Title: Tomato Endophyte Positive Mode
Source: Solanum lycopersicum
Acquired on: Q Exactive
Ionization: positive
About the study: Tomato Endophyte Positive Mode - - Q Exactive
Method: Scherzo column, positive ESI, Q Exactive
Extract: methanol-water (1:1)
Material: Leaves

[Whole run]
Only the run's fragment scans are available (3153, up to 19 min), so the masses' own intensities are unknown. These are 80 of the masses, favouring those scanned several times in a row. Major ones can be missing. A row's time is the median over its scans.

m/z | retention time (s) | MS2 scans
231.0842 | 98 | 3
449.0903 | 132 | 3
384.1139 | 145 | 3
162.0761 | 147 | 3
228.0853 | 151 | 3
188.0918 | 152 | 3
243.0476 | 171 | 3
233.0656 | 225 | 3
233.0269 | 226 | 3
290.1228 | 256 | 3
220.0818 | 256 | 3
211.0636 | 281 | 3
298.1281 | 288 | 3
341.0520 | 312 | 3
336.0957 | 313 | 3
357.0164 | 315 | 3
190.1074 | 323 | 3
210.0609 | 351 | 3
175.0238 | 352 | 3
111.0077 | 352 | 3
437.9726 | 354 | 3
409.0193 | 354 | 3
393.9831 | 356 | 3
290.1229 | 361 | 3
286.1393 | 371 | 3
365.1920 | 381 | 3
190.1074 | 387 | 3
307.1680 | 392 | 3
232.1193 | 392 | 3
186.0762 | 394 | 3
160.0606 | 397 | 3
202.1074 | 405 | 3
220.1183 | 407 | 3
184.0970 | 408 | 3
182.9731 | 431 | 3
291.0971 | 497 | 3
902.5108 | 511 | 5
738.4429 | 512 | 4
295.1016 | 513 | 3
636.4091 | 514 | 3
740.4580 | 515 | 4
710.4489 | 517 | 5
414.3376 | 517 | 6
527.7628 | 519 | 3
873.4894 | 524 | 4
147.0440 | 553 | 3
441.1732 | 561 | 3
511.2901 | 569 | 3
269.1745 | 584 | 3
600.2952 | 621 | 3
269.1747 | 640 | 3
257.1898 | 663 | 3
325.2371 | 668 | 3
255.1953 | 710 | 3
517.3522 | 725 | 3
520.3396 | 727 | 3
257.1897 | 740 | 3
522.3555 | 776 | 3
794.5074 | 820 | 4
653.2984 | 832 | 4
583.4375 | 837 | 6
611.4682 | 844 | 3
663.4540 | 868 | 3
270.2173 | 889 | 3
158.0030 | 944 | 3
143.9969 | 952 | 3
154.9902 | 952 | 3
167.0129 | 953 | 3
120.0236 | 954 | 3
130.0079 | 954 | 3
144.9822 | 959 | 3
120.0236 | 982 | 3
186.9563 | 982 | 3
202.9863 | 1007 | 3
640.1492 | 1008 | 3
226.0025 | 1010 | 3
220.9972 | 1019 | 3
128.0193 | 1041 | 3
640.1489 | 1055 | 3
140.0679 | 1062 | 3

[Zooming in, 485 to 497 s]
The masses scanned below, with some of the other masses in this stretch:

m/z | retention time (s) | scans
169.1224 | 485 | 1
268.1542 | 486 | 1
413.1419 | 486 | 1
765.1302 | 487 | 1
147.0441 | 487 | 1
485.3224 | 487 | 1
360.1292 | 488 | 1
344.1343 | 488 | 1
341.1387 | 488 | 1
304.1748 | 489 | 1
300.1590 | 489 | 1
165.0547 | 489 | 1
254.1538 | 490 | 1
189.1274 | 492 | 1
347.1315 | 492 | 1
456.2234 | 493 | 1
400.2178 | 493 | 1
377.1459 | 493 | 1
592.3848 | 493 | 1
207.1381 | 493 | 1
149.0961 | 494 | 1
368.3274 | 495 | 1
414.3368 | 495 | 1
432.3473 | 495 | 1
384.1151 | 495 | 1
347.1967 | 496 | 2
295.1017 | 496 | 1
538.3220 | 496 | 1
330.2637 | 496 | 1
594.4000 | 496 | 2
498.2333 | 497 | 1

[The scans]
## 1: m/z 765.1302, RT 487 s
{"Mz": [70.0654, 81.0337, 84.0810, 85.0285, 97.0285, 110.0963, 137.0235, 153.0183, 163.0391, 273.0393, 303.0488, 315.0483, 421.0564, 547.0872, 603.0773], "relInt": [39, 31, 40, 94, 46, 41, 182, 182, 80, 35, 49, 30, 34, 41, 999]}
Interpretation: C36H29O19+; most likely C36H28O19 as [M+H]+. No structure assigned. Class: Flavonoids.
Fragment ions: 85.0285 C4H5O2+; 97.0285 C5H5O2+; 137.0235 C7H5O3+; 153.0183 C7H5O4+; 163.0391 C9H7O3+; 303.0488 C15H11O7+; 547.0872 C28H19O12+; 603.0773 C30H19O14+

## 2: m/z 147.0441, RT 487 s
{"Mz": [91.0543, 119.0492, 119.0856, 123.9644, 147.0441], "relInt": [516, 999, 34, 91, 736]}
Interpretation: Ion formula C9H7O2+; adduct and structure open.
Fragment ions: 91.0543 C7H7+ (C2O2 lost); 119.0492 C8H7O+ (CO lost); 147.0441 C9H7O2+ precursor

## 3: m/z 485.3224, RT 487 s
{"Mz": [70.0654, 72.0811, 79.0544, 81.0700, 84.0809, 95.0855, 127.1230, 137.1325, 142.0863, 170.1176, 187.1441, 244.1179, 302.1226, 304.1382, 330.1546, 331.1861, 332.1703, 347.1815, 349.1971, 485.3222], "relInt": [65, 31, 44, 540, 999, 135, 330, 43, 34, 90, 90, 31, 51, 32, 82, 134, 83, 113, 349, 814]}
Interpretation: Best ion formula, uncertain: C25H45N2O7+.
Fragment ions: 70.0654 C4H8N+; 79.0544 C6H7+; 81.0700 C6H9+; 84.0809 C5H10N+; 95.0855 C7H11+; 127.1230 C7H15N2+; 137.1325 C10H17+; 170.1176 C9H16NO2+; 187.1441 C9H19N2O2+; 302.1226 C13H20NO7+; 330.1546 C15H24NO7+; 331.1861 C15H27N2O6+; 332.1703 C15H26NO7+; 347.1815 C15H27N2O7+; 349.1971 C15H29N2O7+; 485.3222 C25H45N2O7+ precursor

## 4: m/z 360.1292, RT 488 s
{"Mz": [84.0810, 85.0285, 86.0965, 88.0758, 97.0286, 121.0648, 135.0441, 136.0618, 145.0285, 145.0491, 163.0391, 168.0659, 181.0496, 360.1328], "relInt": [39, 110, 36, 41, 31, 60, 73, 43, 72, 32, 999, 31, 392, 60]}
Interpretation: [M+NH4]+ of C15H18O9; probably Glucocaffeic acid, O=C(O)C=Cc1ccc(OC2OC(CO)C(O)C(O)C2O)c(O)c1 or a near isomer. Class: Organooxygen compounds.
Ranked candidates for C15H18O9 [M+NH4]+: Glucocaffeic acid, O=C(O)C=Cc1ccc(OC2OC(CO)C(O)C(O)C2O)c(O)c1, p=0.22; Caffeic acid 3-glucoside, O=C(O)C=Cc1ccc(O)c(OC2OC(CO)C(O)C(O)C2O)c1, p=0.21; Caffeic acid hexoside, O=C(C=Cc1ccc(O)c(O)c1)OC1OC(CO)C(O)C(O)C1O, p=0.11; not listed, p=0.46
Fragment ions: 85.0285 C4H5O2+; 121.0648 C8H9O+; 135.0441 C8H7O2+; 145.0285 C9H5O2+; 163.0391 C9H7O3+; 181.0496 C9H9O4+; 360.1328 C15H22NO9+ precursor

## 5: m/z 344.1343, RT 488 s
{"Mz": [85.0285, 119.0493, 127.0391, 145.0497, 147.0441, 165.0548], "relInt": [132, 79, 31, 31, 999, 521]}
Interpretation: C15H22NO8+; most likely C15H18O8 as [M+NH4]+. No structure assigned. Class: Organooxygen compounds.
Fragment ions: 85.0285 C4H5O2+; 119.0493 C8H7O+; 147.0441 C9H7O2+; 165.0548 C9H9O3+

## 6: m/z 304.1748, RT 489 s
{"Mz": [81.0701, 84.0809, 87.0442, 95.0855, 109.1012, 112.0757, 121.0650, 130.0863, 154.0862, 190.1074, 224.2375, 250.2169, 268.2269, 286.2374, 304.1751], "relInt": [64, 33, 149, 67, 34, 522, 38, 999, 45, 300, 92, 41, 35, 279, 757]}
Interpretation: Best ion formula, uncertain: C14H26NO6+.
Fragment ions: 81.0701 C6H9+; 87.0442 C4H7O2+; 95.0855 C7H11+; 112.0757 C6H10NO+; 130.0863 C6H12NO2+; 154.0862 C8H12NO2+; 190.1074 C8H16NO4+; 304.1751 C14H26NO6+ precursor

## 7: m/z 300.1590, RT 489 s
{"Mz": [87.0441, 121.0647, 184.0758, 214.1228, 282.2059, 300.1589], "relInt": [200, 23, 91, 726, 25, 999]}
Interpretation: Ion formula C18H22NO3+; adduct and structure open.
Fragment ions: 87.0441 C4H7O2+; 184.0758 C12H10NO+; 214.1228 C14H16NO+ (C4H6O2 lost); 300.1589 C18H22NO3+ precursor

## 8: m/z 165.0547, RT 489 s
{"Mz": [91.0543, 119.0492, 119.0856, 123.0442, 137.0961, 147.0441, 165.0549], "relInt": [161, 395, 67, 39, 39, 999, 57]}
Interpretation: Ion formula C9H9O3+; adduct and structure open. Class: Cinnamic acids and derivatives.
Fragment ions: 91.0543 C7H7+ (C2H2O3 lost); 119.0492 C8H7O+ (CH2O2 lost); 147.0441 C9H7O2+ (H2O lost); 165.0549 C9H9O3+ precursor

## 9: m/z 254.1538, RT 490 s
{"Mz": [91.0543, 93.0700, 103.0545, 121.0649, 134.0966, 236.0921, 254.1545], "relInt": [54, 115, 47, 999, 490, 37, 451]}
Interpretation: Ion formula C17H20NO+; adduct and structure open.
Fragment ions: 91.0543 C7H7+; 93.0700 C7H9+; 103.0545 C8H7+; 121.0649 C8H9O+; 134.0966 C9H12N+; 254.1545 C17H20NO+ precursor

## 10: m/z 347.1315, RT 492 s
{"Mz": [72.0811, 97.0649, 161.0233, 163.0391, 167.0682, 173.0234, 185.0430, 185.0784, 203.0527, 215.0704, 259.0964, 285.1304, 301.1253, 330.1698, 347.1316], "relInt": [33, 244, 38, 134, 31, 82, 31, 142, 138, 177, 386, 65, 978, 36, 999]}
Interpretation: C13H24NaO9+; most likely C13H24O9 as [M+Na]+. No structure assigned. This scan alone may not settle the call.
Fragment ions: 97.0649 C6H9O+; 163.0391 C9H7O3+; 185.0784 C7H14NaO4+; 203.0527 C6H12NaO6+; 285.1304 C12H22NaO6+ (CH2O3 lost); 301.1253 C12H22NaO7+ (CH2O2 lost); 347.1316 C13H24NaO9+ precursor

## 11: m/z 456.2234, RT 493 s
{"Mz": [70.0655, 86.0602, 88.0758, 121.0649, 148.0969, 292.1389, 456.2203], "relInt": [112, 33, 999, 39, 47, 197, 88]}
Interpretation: Low-mass fragments fit 88.0758 C4H10NO+, 70.0655 C4H8N+. Candidate ion formulas, none certain: C22H34NO9+, score 0.81; C23H38NO4S2+, score 0.16.

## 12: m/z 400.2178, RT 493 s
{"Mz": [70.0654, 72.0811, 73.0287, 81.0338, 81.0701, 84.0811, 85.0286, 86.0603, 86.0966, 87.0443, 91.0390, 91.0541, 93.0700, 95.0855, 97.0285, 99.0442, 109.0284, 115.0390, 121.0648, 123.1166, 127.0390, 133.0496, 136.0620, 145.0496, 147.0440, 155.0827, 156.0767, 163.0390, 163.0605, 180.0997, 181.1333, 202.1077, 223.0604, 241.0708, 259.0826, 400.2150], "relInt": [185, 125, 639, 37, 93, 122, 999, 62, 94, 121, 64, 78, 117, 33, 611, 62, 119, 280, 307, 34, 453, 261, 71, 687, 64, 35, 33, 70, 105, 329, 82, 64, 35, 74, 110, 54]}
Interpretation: C16H34NO10+; most likely C16H30O10 as [M+NH4]+. No structure assigned. Class: Fatty Acyls.
Ranked candidates for C16H30O10 [M+NH4]+: CC(C)CCOC1OC(COC2OCC(O)C(O)C2O)C(O)C(O)C1O, p=0.10; CCCCCOC1OC(COC2OCC(O)C(O)C2O)C(O)C(O)C1O (in silico), p=0.08; not listed, p=0.82
Fragment ions: 73.0287 C3H5O2+; 81.0701 C6H9+; 85.0286 C4H5O2+; 87.0443 C4H7O2+; 91.0390 C3H7O3+; 91.0541 C7H7+; 93.0700 C7H9+; 97.0285 C5H5O2+; 99.0442 C5H7O2+; 109.0284 C6H5O2+; 115.0390 C5H7O3+; 121.0648 C8H9O+; 127.0390 C6H7O3+; 133.0496 C5H9O4+; 145.0496 C6H9O4+; 147.0440 C9H7O2+; 163.0390 C9H7O3+; 163.0605 C6H11O5+; 202.1077 C9H16NO4+; 400.2150 C16H34NO10+ precursor

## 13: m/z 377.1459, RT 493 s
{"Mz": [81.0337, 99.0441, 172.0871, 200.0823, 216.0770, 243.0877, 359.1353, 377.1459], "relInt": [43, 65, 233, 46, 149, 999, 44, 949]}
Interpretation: Putatively Riboflavin (C17H20N4O6, [M+H]+): Cc1cc2nc3c(=O)[nH]c(=O)nc-3n(CC(O)C(O)C(O)CO)c2cc1C. Class: Organoheterocyclic compounds / Pteridines and derivatives.
Fragment ions: 81.0337 C5H5O+; 99.0441 C5H7O2+; 172.0871 C10H10N3+; 200.0823 C11H10N3O+; 216.0770 C11H10N3O2+; 243.0877 C12H11N4O2+ (piece *n1c2nc(=O)[nH]c(=O)c-2nc2cc(C)c(C)cc21); 359.1353 C17H19N4O5+ (H2O lost); 377.1459 C17H21N4O6+ precursor

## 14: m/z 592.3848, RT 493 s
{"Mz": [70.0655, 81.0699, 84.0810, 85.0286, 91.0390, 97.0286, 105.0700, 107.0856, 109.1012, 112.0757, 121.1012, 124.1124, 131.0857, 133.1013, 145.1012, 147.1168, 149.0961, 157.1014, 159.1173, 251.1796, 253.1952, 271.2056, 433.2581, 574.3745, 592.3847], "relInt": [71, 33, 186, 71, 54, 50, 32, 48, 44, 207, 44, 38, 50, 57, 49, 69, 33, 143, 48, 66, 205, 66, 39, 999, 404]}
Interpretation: Ion formula C33H54NO8+; adduct and structure open. Class: Steroids and steroid derivatives.
Fragment ions: 70.0655 C4H8N+; 84.0810 C5H10N+; 85.0286 C4H5O2+; 91.0390 C3H7O3+; 97.0286 C5H5O2+; 107.0856 C8H11+; 109.1012 C8H13+; 112.0757 C6H10NO+; 121.1012 C9H13+; 131.0857 C10H11+; 133.1013 C10H13+; 145.1012 C11H13+; 147.1168 C11H15+; 157.1014 C12H13+; 159.1173 C12H15+; 251.1796 C19H23+; 253.1952 C19H25+; 271.2056 C19H27O+; 574.3745 C33H52NO7+ (H2O lost); 592.3847 C33H54NO8+ precursor

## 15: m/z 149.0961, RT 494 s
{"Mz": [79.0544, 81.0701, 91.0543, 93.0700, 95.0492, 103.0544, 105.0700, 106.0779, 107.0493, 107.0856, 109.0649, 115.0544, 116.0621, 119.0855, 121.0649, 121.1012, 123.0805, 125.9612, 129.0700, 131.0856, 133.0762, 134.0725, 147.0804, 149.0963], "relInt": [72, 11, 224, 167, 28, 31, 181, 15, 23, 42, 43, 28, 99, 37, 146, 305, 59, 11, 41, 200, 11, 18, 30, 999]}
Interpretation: Ion formula C10H13O+; adduct and structure open.
Fragment ions: 79.0544 C6H7+ (C4H6O lost); 91.0543 C7H7+ (C3H6O lost); 93.0700 C7H9+ (C3H4O lost); 95.0492 C6H7O+ (C4H6 lost); 103.0544 C8H7+ (C2H6O lost); 105.0700 C8H9+ (C2H4O lost); 107.0493 C7H7O+ (C3H6 lost); 107.0856 C8H11+ (C2H2O lost); 109.0649 C7H9O+ (C3H4 lost); 115.0544 C9H7+; 116.0621 C9H8+•; 119.0855 C9H11+ (CH2O lost); 121.0649 C8H9O+ (C2H4 lost); 121.1012 C9H13+ (CO lost); 123.0805 C8H11O+ (C2H2 lost); 131.0856 C10H11+ (H2O lost); 149.0963 C10H13O+ precursor

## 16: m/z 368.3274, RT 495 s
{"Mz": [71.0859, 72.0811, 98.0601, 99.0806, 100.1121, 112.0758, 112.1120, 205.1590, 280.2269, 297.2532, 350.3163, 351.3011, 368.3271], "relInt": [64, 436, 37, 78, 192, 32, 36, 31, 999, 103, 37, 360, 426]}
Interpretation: C21H42N3O2+; most likely C21H41N3O2 as [M+H]+. No structure assigned.
Fragment ions: 71.0859 C5H11+; 72.0811 C4H10N+; 99.0806 C6H11O+; 100.1121 C6H14N+; 280.2269 C17H30NO2+ (C4H12N2 lost); 297.2532 C17H33N2O2+ (C4H9N lost); 351.3011 C21H39N2O2+ (NH3 lost); 368.3271 C21H42N3O2+ precursor

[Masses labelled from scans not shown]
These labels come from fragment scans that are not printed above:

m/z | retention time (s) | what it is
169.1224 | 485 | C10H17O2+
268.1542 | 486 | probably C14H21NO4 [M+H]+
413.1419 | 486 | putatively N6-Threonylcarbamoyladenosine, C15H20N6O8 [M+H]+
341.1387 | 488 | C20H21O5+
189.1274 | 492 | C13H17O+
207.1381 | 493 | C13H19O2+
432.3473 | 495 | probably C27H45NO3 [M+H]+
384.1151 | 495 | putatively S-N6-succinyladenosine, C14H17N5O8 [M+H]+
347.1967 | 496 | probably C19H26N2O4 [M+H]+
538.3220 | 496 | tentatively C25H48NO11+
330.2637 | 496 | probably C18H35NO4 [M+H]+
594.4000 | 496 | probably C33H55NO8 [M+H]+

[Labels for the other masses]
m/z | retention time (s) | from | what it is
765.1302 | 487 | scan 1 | probably C36H28O19 [M+H]+
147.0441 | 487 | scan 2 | C9H7O2+
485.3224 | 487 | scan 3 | tentatively C25H45N2O7+
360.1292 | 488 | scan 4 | likely Glucocaffeic acid or an isomer, C15H18O9 [M+NH4]+
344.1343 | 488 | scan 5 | probably C15H18O8 [M+NH4]+
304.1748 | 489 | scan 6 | tentatively C14H26NO6+
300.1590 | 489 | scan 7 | C18H22NO3+
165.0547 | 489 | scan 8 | C9H9O3+
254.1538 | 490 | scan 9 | C17H20NO+
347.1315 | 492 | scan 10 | probably C13H24O9 [M+Na]+
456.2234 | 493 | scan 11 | unknown
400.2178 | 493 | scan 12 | probably C16H30O10 [M+NH4]+
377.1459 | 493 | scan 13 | putatively Riboflavin, C17H20N4O6 [M+H]+
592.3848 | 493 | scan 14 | C33H54NO8+
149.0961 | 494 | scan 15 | C10H13O+
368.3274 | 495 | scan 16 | probably C21H41N3O2 [M+H]+
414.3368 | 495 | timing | probably [M+H-H2O]+ of the molecule that gives 432.3473 (C27H45NO3)
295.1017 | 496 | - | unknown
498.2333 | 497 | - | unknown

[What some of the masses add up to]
- At 495 s, 2 masses probably come from one molecule, C27H45NO3: 432.3473 [M+H]+ and 414.3368 [M+H-H2O]+.